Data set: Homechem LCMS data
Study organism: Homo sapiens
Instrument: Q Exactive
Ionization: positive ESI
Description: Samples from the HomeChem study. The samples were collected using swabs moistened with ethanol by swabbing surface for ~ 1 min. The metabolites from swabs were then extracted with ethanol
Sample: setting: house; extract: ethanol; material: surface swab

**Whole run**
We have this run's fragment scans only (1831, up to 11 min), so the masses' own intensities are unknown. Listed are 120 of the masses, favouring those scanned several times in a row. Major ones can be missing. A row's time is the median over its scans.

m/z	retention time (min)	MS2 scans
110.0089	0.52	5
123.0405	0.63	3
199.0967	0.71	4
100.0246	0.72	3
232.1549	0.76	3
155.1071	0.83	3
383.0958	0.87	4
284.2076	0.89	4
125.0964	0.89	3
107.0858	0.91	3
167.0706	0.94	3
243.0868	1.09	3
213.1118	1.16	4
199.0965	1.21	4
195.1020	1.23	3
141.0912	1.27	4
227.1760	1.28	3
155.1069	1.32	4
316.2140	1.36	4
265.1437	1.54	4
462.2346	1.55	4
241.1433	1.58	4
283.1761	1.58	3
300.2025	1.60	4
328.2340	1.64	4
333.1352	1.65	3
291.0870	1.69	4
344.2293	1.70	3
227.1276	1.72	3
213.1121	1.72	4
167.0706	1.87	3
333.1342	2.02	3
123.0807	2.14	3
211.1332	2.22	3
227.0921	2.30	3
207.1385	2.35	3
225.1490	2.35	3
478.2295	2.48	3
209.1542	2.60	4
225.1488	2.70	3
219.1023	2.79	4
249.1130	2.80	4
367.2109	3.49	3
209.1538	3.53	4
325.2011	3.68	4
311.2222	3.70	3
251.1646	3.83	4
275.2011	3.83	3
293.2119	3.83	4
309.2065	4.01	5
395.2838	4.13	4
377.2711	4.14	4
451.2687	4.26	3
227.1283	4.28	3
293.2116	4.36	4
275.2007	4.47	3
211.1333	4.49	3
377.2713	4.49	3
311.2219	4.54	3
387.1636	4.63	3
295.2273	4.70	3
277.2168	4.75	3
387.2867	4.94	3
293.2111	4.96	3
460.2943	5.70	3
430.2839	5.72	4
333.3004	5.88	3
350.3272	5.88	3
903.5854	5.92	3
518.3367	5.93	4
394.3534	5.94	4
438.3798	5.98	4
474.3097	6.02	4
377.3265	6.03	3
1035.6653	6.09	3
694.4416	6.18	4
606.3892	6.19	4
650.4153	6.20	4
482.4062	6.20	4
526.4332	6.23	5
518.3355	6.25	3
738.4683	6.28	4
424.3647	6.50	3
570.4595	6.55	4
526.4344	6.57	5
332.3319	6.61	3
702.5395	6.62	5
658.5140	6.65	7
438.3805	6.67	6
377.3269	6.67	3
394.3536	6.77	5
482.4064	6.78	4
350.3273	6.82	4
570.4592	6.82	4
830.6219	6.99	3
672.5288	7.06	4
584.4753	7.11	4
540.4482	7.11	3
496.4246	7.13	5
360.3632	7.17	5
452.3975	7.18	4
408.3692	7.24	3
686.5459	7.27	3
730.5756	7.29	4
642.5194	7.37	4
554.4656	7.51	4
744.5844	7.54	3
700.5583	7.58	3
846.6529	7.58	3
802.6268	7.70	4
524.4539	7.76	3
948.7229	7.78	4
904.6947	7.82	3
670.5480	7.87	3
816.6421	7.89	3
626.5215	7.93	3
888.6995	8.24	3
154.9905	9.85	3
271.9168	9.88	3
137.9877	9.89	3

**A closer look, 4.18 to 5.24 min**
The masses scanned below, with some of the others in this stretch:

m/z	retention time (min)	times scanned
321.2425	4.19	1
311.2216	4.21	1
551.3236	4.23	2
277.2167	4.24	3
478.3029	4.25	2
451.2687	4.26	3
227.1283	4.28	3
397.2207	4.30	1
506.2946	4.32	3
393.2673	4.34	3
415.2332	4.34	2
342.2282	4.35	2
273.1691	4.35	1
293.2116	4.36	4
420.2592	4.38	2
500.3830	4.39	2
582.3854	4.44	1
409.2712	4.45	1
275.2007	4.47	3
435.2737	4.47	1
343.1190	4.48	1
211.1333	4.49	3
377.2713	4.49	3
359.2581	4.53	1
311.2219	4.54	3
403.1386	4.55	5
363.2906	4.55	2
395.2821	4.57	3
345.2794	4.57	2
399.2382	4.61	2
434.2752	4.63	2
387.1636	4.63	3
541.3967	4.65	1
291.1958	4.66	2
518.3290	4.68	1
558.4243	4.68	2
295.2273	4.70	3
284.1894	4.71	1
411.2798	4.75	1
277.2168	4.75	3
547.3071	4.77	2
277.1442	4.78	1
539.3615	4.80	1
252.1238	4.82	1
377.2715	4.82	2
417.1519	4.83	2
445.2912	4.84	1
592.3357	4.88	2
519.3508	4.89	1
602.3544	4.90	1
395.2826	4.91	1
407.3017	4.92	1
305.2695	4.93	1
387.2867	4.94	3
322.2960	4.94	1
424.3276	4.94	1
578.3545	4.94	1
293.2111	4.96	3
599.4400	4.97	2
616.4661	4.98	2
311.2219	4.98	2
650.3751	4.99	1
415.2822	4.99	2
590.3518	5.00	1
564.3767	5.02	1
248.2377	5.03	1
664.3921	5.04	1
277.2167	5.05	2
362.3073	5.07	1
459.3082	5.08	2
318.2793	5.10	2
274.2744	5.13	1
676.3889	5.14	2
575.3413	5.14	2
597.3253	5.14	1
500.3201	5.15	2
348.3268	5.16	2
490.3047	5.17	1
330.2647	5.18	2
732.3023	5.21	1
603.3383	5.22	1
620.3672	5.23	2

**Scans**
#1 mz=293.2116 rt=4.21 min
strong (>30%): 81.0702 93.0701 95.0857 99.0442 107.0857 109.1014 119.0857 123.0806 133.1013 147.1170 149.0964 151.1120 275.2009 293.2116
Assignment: The ion is C18H29O3+.
Peak assignments: 293.2116 = C18H29O3+ (precursor); 275.2009 = C18H27O2+; 151.1120 = C10H15O+; 149.0964 = C10H13O+; 147.1170 = C11H15+; 133.1013 = C10H13+; 123.0806 = C8H11O+; 119.0857 = C9H11+; 109.1014 = C8H13+; 107.0857 = C8H11+; 99.0442 = C5H7O2+; 95.0857 = C7H11+; 93.0701 = C7H9+; 81.0702 = C6H9+

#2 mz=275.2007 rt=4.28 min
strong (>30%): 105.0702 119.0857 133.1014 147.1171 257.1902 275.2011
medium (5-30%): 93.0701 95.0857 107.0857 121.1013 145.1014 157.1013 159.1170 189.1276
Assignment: The ion is C18H27O2+. Class: Fatty Acyls.
Peak assignments: 275.2011 = C18H27O2+ (precursor); 257.1902 = C18H25O+; 189.1276 = C13H17O+; 159.1170 = C12H15+; 157.1013 = C12H13+; 147.1171 = C11H15+; 145.1014 = C11H13+; 133.1014 = C10H13+; 121.1013 = C9H13+; 119.0857 = C9H11+; 107.0857 = C8H11+; 105.0702 = C8H9+; 95.0857 = C7H11+; 93.0701 = C7H9+

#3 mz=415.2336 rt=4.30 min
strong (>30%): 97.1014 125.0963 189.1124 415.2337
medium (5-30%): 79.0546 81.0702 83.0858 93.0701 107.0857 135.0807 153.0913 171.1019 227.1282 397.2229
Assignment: The ion is C21H35O8+.
Peak assignments: 415.2337 = C21H35O8+ (precursor); 397.2229 = C21H33O7+; 227.1282 = C12H19O4+; 189.1124 = C9H17O4+; 171.1019 = C9H15O3+; 153.0913 = C9H13O2+; 135.0807 = C9H11O+; 125.0963 = C8H13O+; 107.0857 = C8H11+; 97.1014 = C7H13+; 93.0701 = C7H9+; 83.0858 = C6H11+; 81.0702 = C6H9+; 79.0546 = C6H7+

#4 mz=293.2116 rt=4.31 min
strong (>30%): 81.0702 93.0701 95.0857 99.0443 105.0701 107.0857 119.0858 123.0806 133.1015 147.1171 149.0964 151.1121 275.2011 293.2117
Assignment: The ion is C18H29O3+. Class: Fatty Acyls.
Peak assignments: 293.2117 = C18H29O3+ (precursor); 275.2011 = C18H27O2+; 151.1121 = C10H15O+; 149.0964 = C10H13O+; 147.1171 = C11H15+; 133.1015 = C10H13+; 123.0806 = C8H11O+; 119.0858 = C9H11+; 107.0857 = C8H11+; 105.0701 = C8H9+; 99.0443 = C5H7O2+; 95.0857 = C7H11+; 93.0701 = C7H9+; 81.0702 = C6H9+

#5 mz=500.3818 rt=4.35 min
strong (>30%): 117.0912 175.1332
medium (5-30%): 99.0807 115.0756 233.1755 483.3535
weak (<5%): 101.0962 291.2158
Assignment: The ion is C24H54NO9+. Class: Organooxygen compounds.
Peak assignments: 483.3535 = C24H51O9+; 233.1755 = C12H25O4+; 175.1332 = C9H19O3+; 117.0912 = C6H13O2+; 115.0756 = C6H11O2+; 99.0807 = C6H11O+

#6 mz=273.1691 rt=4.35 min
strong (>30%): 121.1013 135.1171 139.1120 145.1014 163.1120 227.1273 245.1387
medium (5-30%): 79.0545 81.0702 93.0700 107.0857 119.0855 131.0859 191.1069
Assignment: C14H25O5+; most likely C14H24O5 as [M+H]+. No structure assigned.
Peak assignments: 245.1387 = C12H21O5+; 227.1273 = C12H19O4+; 191.1069 = C12H15O2+; 163.1120 = C11H15O+; 145.1014 = C11H13+; 139.1120 = C9H15O+; 135.1171 = C10H15+; 131.0859 = C10H11+; 121.1013 = C9H13+; 119.0855 = C9H11+; 107.0857 = C8H11+; 93.0700 = C7H9+; 81.0702 = C6H9+; 79.0545 = C6H7+

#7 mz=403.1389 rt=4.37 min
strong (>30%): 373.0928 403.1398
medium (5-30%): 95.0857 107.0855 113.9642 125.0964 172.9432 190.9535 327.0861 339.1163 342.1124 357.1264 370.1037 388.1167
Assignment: The ion is C21H23O8+. Class: Flavonoids.
Peak assignments: 403.1398 = C21H23O8+ (precursor); 388.1167 = C20H20O8+•; 373.0928 = C19H17O8+; 327.0861 = C18H15O6+; 125.0964 = C8H13O+; 107.0855 = C8H11+; 95.0857 = C7H11+
Candidates for C21H22O8 [M+H]+, with the chance of each: Nobiletin, COc1ccc(-c2cc(=O)c3c(OC)c(OC)c(OC)c(OC)c3o2)cc1OC: 0.05; Hexamethylquercetagetin, COc1ccc(-c2oc3cc(OC)c(OC)c(OC)c3c(=O)c2OC)cc1OC: 0.04; COc1ccc(OC)c(-c2cc(=O)c3c(OC)c(OC)c(OC)c(OC)c3o2)c1: 0.03; other: 0.88

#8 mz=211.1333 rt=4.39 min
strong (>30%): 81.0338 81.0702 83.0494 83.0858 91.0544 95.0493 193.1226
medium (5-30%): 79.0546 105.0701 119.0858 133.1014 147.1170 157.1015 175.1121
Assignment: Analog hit: Brassylic acid | O=C(O)CCCCCCCCCCCC(=O)O | [M+H-H2O]+ | delta -16.0313 | -CH4. That gives C12H19O3+. The scaffold is a hypothesis.
Peak assignments: 193.1226 = C12H17O2+; 175.1121 = C12H15O+; 157.1015 = C12H13+; 147.1170 = C11H15+; 133.1014 = C10H13+; 119.0858 = C9H11+; 105.0701 = C8H9+; 95.0493 = C6H7O+; 91.0544 = C7H7+; 83.0858 = C6H11+; 83.0494 = C5H7O+; 81.0702 = C6H9+; 81.0338 = C5H5O+; 79.0546 = C6H7+

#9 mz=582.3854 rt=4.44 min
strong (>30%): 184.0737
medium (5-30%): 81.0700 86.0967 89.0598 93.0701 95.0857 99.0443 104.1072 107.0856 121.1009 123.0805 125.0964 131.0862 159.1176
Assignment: Small ions: 159.1176 C12H15+, 131.0862 C10H11+, 125.0964 C8H13O+, 123.0805 C8H11O+, 121.1009 C9H13+, 107.0856 C8H11+, 104.1072 C5H14NO+, 99.0443 C5H7O2+, 95.0857 C7H11+, 93.0701 C7H9+, 89.0598 C4H9O2+, 86.0967 C5H12N+, 81.0700 C6H9+.

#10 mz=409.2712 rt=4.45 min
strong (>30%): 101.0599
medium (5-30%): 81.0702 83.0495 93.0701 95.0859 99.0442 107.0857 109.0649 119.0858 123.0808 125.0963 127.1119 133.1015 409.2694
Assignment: Small ions: 133.1015 C10H13+, 127.1119 C8H15O+, 125.0963 C8H13O+, 123.0808 C8H11O+, 119.0858 C9H11+, 109.0649 C7H9O+, 107.0857 C8H11+, 101.0599 C5H9O2+, 99.0442 C5H7O2+, 95.0859 C7H11+, 93.0701 C7H9+, 83.0495 C5H7O+, 81.0702 C6H9+.

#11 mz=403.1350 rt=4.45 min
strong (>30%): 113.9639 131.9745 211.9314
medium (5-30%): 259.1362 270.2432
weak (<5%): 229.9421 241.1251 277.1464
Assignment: Reads as iron adduct ion (FeC16H31N2O4S+). This scan alone may not settle the call.

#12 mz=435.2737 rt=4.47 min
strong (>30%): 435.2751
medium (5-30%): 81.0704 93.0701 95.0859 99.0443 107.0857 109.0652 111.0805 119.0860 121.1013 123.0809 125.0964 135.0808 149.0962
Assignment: The ion is C25H39O6+.
Peak assignments: 435.2751 = C25H39O6+ (precursor); 149.0962 = C10H13O+; 135.0808 = C9H11O+; 125.0964 = C8H13O+; 123.0809 = C8H11O+; 121.1013 = C9H13+; 119.0860 = C9H11+; 111.0805 = C7H11O+; 109.0652 = C7H9O+; 107.0857 = C8H11+; 99.0443 = C5H7O2+; 95.0859 = C7H11+; 93.0701 = C7H9+; 81.0704 = C6H9+

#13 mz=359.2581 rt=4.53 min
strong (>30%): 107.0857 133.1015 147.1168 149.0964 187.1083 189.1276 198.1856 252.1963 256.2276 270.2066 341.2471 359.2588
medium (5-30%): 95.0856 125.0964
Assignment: Ion formula probably C23H35O3+. This scan alone may not settle the call.
Peak assignments: 359.2588 = C23H35O3+ (precursor); 341.2471 = C23H33O2+; 189.1276 = C13H17O+; 149.0964 = C10H13O+; 147.1168 = C11H15+; 133.1015 = C10H13+; 125.0964 = C8H13O+; 107.0857 = C8H11+; 95.0856 = C7H11+

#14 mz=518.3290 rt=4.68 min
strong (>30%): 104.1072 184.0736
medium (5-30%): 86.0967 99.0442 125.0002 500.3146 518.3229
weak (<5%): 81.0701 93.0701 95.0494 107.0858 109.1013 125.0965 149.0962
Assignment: Small ions: 104.1072 C5H14NO+, 99.0442 C5H7O2+, 86.0967 C5H12N+. Ranked ion formulas (unconfirmed): C33H44NO4+, score 0.46.

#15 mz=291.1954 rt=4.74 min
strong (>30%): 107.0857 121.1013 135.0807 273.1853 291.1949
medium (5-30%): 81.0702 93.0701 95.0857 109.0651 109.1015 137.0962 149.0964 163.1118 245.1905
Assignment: The ion is C18H27O3+. This scan alone may not settle the call.
Peak assignments: 291.1949 = C18H27O3+ (precursor); 273.1853 = C18H25O2+; 245.1905 = C17H25O+; 163.1118 = C11H15O+; 149.0964 = C10H13O+; 137.0962 = C9H13O+; 135.0807 = C9H11O+; 121.1013 = C9H13+; 109.1015 = C8H13+; 109.0651 = C7H9O+; 107.0857 = C8H11+; 95.0857 = C7H11+; 93.0701 = C7H9+; 81.0702 = C6H9+

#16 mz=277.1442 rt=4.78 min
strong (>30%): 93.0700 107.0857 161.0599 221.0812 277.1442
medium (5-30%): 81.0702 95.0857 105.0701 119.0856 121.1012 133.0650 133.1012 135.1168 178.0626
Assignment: The ion is C16H21O4+.
Peak assignments: 277.1442 = C16H21O4+ (precursor); 221.0812 = C12H13O4+; 178.0626 = C10H10O3+•; 161.0599 = C10H9O2+; 135.1168 = C10H15+; 133.1012 = C10H13+; 133.0650 = C9H9O+; 121.1012 = C9H13+; 119.0856 = C9H11+; 107.0857 = C8H11+; 105.0701 = C8H9+; 95.0857 = C7H11+; 93.0700 = C7H9+; 81.0702 = C6H9+

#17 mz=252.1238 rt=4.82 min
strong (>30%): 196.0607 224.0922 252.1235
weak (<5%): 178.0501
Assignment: Likely CCOC(=O)c1cc(C(=O)OCC)c(C)nc1C (C13H17NO4, [M+H]+).
Peak assignments: 252.1235 = C13H18NO4+ (precursor); 224.0922 = C11H14NO4+; 196.0607 = C9H10NO4+
Candidates for C13H17NO4 [M+H]+, with the chance of each: CCOC(=O)c1cc(C(=O)OCC)c(C)nc1C: 0.73; diethyl 2-ethylpyridine-3,5-dicarboxylate, CCOC(=O)c1cnc(CC)c(C(=O)OCC)c1: 0.08; other: 0.19

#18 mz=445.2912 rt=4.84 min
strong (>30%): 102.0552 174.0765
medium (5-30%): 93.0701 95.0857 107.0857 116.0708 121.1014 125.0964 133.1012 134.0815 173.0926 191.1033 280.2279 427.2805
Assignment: C22H41N2O7+; most likely C22H40N2O7 as [M+H]+. No structure assigned.
Peak assignments: 427.2805 = C22H39N2O6+; 280.2279 = C17H30NO2+; 191.1033 = C7H15N2O4+; 174.0765 = C7H12NO4+; 173.0926 = C7H13N2O3+; 134.0815 = C5H12NO3+; 133.1012 = C10H13+; 125.0964 = C8H13O+; 121.1014 = C9H13+; 116.0708 = C5H10NO2+; 107.0857 = C8H11+; 102.0552 = C4H8NO2+; 95.0857 = C7H11+; 93.0701 = C7H9+

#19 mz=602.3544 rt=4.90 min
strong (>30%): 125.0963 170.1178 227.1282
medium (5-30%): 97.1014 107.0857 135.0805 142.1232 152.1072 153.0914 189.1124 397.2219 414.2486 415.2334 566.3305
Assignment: Ion formula probably C30H52NO11+.
Peak assignments: 415.2334 = C21H35O8+; 414.2486 = C21H36NO7+; 397.2219 = C21H33O7+; 227.1282 = C12H19O4+; 189.1124 = C9H17O4+; 170.1178 = C9H16NO2+; 153.0914 = C9H13O2+; 152.1072 = C9H14NO+; 142.1232 = C8H16NO+; 135.0805 = C9H11O+; 125.0963 = C8H13O+; 107.0857 = C8H11+; 97.1014 = C7H13+

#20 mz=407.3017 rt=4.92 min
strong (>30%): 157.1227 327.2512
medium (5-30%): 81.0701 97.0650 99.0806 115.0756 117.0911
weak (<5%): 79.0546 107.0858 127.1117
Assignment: The ion is C21H43O7+. This ion alone may not settle the call.

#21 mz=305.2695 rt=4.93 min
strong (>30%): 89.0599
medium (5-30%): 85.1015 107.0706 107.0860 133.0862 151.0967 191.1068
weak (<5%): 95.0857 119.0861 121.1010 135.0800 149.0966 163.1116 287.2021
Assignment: Tentatively 2-[2-(2-undecoxyethoxy)ethoxy]ethanol, CCCCCCCCCCCOCCOCCOCCO or a related isomer (C17H36O4, [M+H]+). Class: Organooxygen compounds.
Peak assignments: 151.0967 = C6H15O4+; 107.0860 = C8H11+; 107.0706 = C4H11O3+; 85.1015 = C6H13+
Candidates for C17H36O4 [M+H]+, with the chance of each: 2-[2-(2-undecoxyethoxy)ethoxy]ethanol, CCCCCCCCCCCOCCOCCOCCO: 0.39; 2-[2-[2-(8-methyldecoxy)ethoxy]ethoxy]ethanol, CCC(C)CCCCCCCOCCOCCOCCO: 0.03; other: 0.58

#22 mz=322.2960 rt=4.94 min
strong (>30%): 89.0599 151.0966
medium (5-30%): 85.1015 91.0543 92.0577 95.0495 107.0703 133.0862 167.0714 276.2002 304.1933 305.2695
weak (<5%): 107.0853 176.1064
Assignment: Appears at about the same time as scan 21, and the two masses fit one molecule, C17H36O4, as [M+H]+ there and [M+NH4]+ here. Tentatively 2-[2-(2-undecoxyethoxy)ethoxy]ethanol, CCCCCCCCCCCOCCOCCOCCO or a related isomer (C17H36O4, [M+NH4]+). Class: Organooxygen compounds.
Peak assignments: 305.2695 = C17H37O4+; 151.0966 = C6H15O4+; 107.0703 = C4H11O3+; 95.0495 = C6H7O+; 91.0543 = C7H7+; 85.1015 = C6H13+
Candidates for C17H36O4 [M+NH4]+, with the chance of each: 2-[2-(2-undecoxyethoxy)ethoxy]ethanol, CCCCCCCCCCCOCCOCCOCCO: 0.39; 2-[2-[2-(9-methyldecoxy)ethoxy]ethoxy]ethanol, CC(C)CCCCCCCCOCCOCCOCCO: 0.07; other: 0.54

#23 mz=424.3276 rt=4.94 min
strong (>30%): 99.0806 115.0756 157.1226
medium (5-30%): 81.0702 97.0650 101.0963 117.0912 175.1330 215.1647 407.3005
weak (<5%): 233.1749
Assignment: [M+NH4]+ of C21H42O7; best candidate, uncertain: C=CCOCC(C)OCC(C)OCC(C)OCC(C)OCC(C)OCC(C)O. Class: Organooxygen compounds.
Peak assignments: 407.3005 = C21H43O7+; 215.1647 = C12H23O3+; 175.1330 = C9H19O3+; 157.1226 = C9H17O2+; 117.0912 = C6H13O2+; 115.0756 = C6H11O2+; 101.0963 = C6H13O+; 99.0806 = C6H11O+; 97.0650 = C6H9O+; 81.0702 = C6H9+
Candidates for C21H42O7 [M+NH4]+, with the chance of each: C=CCOCC(C)OCC(C)OCC(C)OCC(C)OCC(C)OCC(C)O: 0.63; other: 0.37

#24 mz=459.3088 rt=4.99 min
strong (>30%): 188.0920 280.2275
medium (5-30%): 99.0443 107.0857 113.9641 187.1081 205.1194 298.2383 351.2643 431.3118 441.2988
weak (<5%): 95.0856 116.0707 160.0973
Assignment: Small ions: 107.0857 C8H11+, 99.0443 C5H7O2+. Ranked ion formulas (unconfirmed): C23H43N2O7+, score 0.36.

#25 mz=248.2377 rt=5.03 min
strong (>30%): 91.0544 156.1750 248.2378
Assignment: [M]+ of C17H30N; best candidate, uncertain: Benzyl-dimethyl-octylammonium, CCCCCCCC[N+](C)(C)Cc1ccccc1. Class: Benzene and substituted derivatives.
Peak assignments: 248.2378 = C17H30N+ (precursor); 156.1750 = C10H22N+; 91.0544 = C7H7+
Candidates for C17H30N [M]+, with the chance of each: Benzyl-dimethyl-octylammonium, CCCCCCCC[N+](C)(C)Cc1ccccc1: 0.64; other: 0.36

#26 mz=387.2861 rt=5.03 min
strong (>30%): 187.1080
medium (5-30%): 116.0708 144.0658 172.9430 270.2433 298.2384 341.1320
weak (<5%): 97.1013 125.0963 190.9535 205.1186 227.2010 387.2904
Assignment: Best formula C20H38N2O5 as [M+H]+; not identified further.
Peak assignments: 387.2904 = C20H39N2O5+ (precursor); 298.2384 = C17H32NO3+; 270.2433 = C16H32NO2+; 227.2010 = C14H27O2+; 205.1186 = C8H17N2O4+; 187.1080 = C8H15N2O3+; 144.0658 = C6H10NO3+; 125.0963 = C8H13O+; 116.0708 = C5H10NO2+

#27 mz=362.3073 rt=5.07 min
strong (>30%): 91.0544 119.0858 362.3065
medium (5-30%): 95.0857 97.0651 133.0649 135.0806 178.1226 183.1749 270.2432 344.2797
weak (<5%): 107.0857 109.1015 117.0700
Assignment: Ion formula probably C23H40NO2+.
Peak assignments: 362.3065 = C23H40NO2+ (precursor); 270.2432 = C16H32NO2+; 183.1749 = C12H23O+; 178.1226 = C11H16NO+; 135.0806 = C9H11O+; 133.0649 = C9H9O+; 119.0858 = C9H11+; 117.0700 = C9H9+; 109.1015 = C8H13+; 107.0857 = C8H11+; 97.0651 = C6H9O+; 95.0857 = C7H11+; 91.0544 = C7H7+

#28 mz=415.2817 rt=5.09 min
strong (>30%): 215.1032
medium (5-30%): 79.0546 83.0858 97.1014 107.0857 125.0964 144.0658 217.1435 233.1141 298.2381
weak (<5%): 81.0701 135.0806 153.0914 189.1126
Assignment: C21H39N2O6+; most likely C21H38N2O6 as [M+H]+. No structure assigned.
Peak assignments: 298.2381 = C17H32NO3+; 233.1141 = C9H17N2O5+; 217.1435 = C11H21O4+; 215.1032 = C9H15N2O4+; 189.1126 = C9H17O4+; 153.0914 = C9H13O2+; 144.0658 = C6H10NO3+; 135.0806 = C9H11O+; 125.0964 = C8H13O+; 107.0857 = C8H11+; 97.1014 = C7H13+; 83.0858 = C6H11+; 79.0546 = C6H7+

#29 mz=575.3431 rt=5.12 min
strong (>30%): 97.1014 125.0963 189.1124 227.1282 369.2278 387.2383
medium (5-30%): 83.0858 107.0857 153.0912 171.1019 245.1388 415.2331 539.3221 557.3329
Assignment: Ion formula probably C29H51O11+.
Peak assignments: 557.3329 = C29H49O10+; 539.3221 = C29H47O9+; 415.2331 = C21H35O8+; 387.2383 = C20H35O7+; 369.2278 = C20H33O6+; 245.1388 = C12H21O5+; 227.1282 = C12H19O4+; 189.1124 = C9H17O4+; 171.1019 = C9H15O3+; 153.0912 = C9H13O2+; 125.0963 = C8H13O+; 107.0857 = C8H11+; 97.1014 = C7H13+; 83.0858 = C6H11+

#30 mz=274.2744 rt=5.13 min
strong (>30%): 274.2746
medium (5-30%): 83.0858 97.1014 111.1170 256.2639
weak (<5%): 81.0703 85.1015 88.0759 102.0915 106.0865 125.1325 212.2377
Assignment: The ion is C16H36NO2+.
Peak assignments: 274.2746 = C16H36NO2+ (precursor); 256.2639 = C16H34NO+; 212.2377 = C14H30N+; 125.1325 = C9H17+; 111.1170 = C8H15+; 106.0865 = C4H12NO2+; 102.0915 = C5H12NO+; 97.1014 = C7H13+; 88.0759 = C4H10NO+; 85.1015 = C6H13+; 83.0858 = C6H11+; 81.0703 = C6H9+

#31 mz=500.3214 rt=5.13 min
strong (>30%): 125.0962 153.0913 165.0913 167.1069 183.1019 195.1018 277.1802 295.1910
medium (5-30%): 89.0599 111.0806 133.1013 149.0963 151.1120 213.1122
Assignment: C26H46NO8+; most likely C26H42O8 as [M+NH4]+. No structure assigned. This scan alone may not settle the call.
Peak assignments: 295.1910 = C17H27O4+; 277.1802 = C17H25O3+; 213.1122 = C11H17O4+; 195.1018 = C11H15O3+; 183.1019 = C10H15O3+; 167.1069 = C10H15O2+; 165.0913 = C10H13O2+; 153.0913 = C9H13O2+; 151.1120 = C10H15O+; 149.0963 = C10H13O+; 133.1013 = C10H13+; 125.0962 = C8H13O+; 111.0806 = C7H11O+; 89.0599 = C4H9O2+

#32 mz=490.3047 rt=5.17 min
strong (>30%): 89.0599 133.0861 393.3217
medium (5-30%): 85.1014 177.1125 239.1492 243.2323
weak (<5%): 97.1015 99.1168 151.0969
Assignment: C21H48NO9S+; most likely C21H44O9S as [M+NH4]+. No structure assigned. Class: Organic sulfuric acids and derivatives.
Peak assignments: 393.3217 = C21H45O6+; 243.2323 = C15H31O2+; 239.1492 = C10H23O6+; 177.1125 = C8H17O4+; 151.0969 = C6H15O4+; 133.0861 = C6H13O3+; 89.0599 = C4H9O2+; 85.1014 = C6H13+
Candidates for C21H44O9S [M+NH4]+, with the chance of each: CCCCCCCCCCCOCCOCCOCCOCCOCCOS(=O)(=O)O (in silico): 0.19; other: 0.81

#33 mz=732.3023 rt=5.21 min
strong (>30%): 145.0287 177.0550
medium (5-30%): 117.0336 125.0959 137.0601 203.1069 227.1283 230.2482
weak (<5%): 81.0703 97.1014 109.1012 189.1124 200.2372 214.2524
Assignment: The ion is C40H46NO12+.
Peak assignments: 230.2482 = C14H32NO+; 227.1283 = C12H19O4+; 214.2524 = C14H32N+; 203.1069 = C13H15O2+; 189.1124 = C9H17O4+; 177.0550 = C10H9O3+; 145.0287 = C9H5O2+; 137.0601 = C8H9O2+; 125.0959 = C8H13O+; 117.0336 = C8H5O+; 81.0703 = C6H9+

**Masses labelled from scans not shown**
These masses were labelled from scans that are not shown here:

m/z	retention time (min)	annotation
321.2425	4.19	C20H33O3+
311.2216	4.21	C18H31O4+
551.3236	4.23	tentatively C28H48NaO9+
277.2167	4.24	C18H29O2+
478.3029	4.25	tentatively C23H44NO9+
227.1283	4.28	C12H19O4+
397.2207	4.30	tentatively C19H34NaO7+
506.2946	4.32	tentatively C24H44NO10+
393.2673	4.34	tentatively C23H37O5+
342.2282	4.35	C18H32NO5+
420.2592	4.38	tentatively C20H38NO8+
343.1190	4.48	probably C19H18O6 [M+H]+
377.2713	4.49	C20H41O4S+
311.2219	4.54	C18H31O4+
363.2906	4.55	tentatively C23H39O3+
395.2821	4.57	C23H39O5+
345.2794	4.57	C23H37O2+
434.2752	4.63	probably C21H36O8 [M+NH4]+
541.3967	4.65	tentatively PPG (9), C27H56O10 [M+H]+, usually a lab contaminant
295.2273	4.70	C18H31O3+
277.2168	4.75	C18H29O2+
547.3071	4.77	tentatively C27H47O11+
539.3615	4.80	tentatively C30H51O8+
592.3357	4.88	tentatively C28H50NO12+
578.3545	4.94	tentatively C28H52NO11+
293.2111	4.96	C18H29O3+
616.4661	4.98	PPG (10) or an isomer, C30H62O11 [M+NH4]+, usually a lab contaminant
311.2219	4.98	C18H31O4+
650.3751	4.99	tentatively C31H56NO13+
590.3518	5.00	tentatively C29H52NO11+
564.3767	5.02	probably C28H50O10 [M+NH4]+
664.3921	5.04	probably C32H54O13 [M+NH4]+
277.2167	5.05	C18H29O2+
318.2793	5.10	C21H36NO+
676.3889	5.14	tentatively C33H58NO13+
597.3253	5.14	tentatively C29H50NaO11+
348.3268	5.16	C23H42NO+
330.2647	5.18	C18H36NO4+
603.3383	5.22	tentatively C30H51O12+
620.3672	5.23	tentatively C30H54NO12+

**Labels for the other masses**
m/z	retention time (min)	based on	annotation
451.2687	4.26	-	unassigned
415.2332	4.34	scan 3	C21H35O8+
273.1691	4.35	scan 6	probably C14H24O5 [M+H]+
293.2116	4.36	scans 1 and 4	C18H29O3+
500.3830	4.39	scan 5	C24H54NO9+
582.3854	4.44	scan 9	unassigned
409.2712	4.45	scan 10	unassigned
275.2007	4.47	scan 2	C18H27O2+
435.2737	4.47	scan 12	C25H39O6+
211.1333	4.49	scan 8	C12H19O3+
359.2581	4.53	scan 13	tentatively C23H35O3+
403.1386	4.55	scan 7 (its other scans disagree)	C21H23O8+
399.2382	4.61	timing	probably [M+H-H2O]+ of the molecule that gives 434.2752 (C21H36O8)
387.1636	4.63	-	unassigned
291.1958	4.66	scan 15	probably C18H27O3+
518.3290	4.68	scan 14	unassigned
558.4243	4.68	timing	probably [M+NH4]+ of the molecule that gives 541.3967 (tentatively PPG (9)), usually a lab contaminant
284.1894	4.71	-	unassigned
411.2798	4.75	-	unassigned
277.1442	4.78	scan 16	C16H21O4+
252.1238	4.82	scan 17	likely CCOC(=O)c1cc(C(=O)OCC)c(C)nc1C, C13H17NO4 [M+H]+
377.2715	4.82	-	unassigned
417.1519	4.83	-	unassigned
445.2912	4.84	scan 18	probably C22H40N2O7 [M+H]+
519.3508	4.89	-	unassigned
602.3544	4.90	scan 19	tentatively C30H52NO11+
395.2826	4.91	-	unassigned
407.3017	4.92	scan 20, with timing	probably [M+H]+ of the molecule that gives 424.3276 (tentatively C=CCOCC(C)OCC(C)OCC(C)OCC(C)OCC(C)OCC(C)O), usually a lab contaminant
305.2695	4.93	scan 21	tentatively 2-[2-(2-undecoxyethoxy)ethoxy]ethanol or an isomer, C17H36O4 [M+H]+, usually a lab contaminant
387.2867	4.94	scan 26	probably C20H38N2O5 [M+H]+
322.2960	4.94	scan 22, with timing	probably [M+NH4]+ of the molecule that gives 305.2695 (tentatively 2-[2-(2-undecoxyethoxy)ethoxy]ethanol or an isomer), usually a lab contaminant
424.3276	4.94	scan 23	tentatively C=CCOCC(C)OCC(C)OCC(C)OCC(C)OCC(C)OCC(C)O, C21H42O7 [M+NH4]+, usually a lab contaminant
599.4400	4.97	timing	probably [M+H]+ of the molecule that gives 616.4661 (PPG (10) or an isomer), usually a lab contaminant
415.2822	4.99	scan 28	probably C21H38N2O6 [M+H]+
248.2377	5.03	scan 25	tentatively Benzyl-dimethyl-octylammonium, C17H30N [M]+, usually a lab contaminant
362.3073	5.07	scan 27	tentatively C23H40NO2+
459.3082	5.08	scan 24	unassigned
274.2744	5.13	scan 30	C16H36NO2+
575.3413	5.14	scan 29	tentatively C29H51O11+
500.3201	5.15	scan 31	probably C26H42O8 [M+NH4]+
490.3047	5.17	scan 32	probably C21H44O9S [M+NH4]+
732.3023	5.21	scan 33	C40H46NO12+

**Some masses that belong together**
- At 4.63 min, 2 masses probably come from one molecule, C21H36O8: 434.2752 [M+NH4]+ and 399.2382 [M+H-H2O]+.
- At 4.65 min, 2 masses probably come from one molecule, tentatively PPG (9) (C27H56O10), usually a lab contaminant: 541.3967 [M+H]+ and 558.4243 [M+NH4]+.
- At 4.93 min, 2 masses probably come from one molecule, tentatively 2-[2-(2-undecoxyethoxy)ethoxy]ethanol or an isomer (C17H36O4), usually a lab contaminant: 305.2695 [M+H]+ and 322.2960 [M+NH4]+.
- At 4.94 min, 2 masses probably come from one molecule, tentatively C=CCOCC(C)OCC(C)OCC(C)OCC(C)OCC(C)OCC(C)O (C21H42O7), usually a lab contaminant: 424.3276 [M+NH4]+ and 407.3017 [M+H]+.
- At 4.98 min, 2 masses probably come from one molecule, PPG (10) or an isomer (C30H62O11), usually a lab contaminant: 616.4661 [M+NH4]+ and 599.4400 [M+H]+.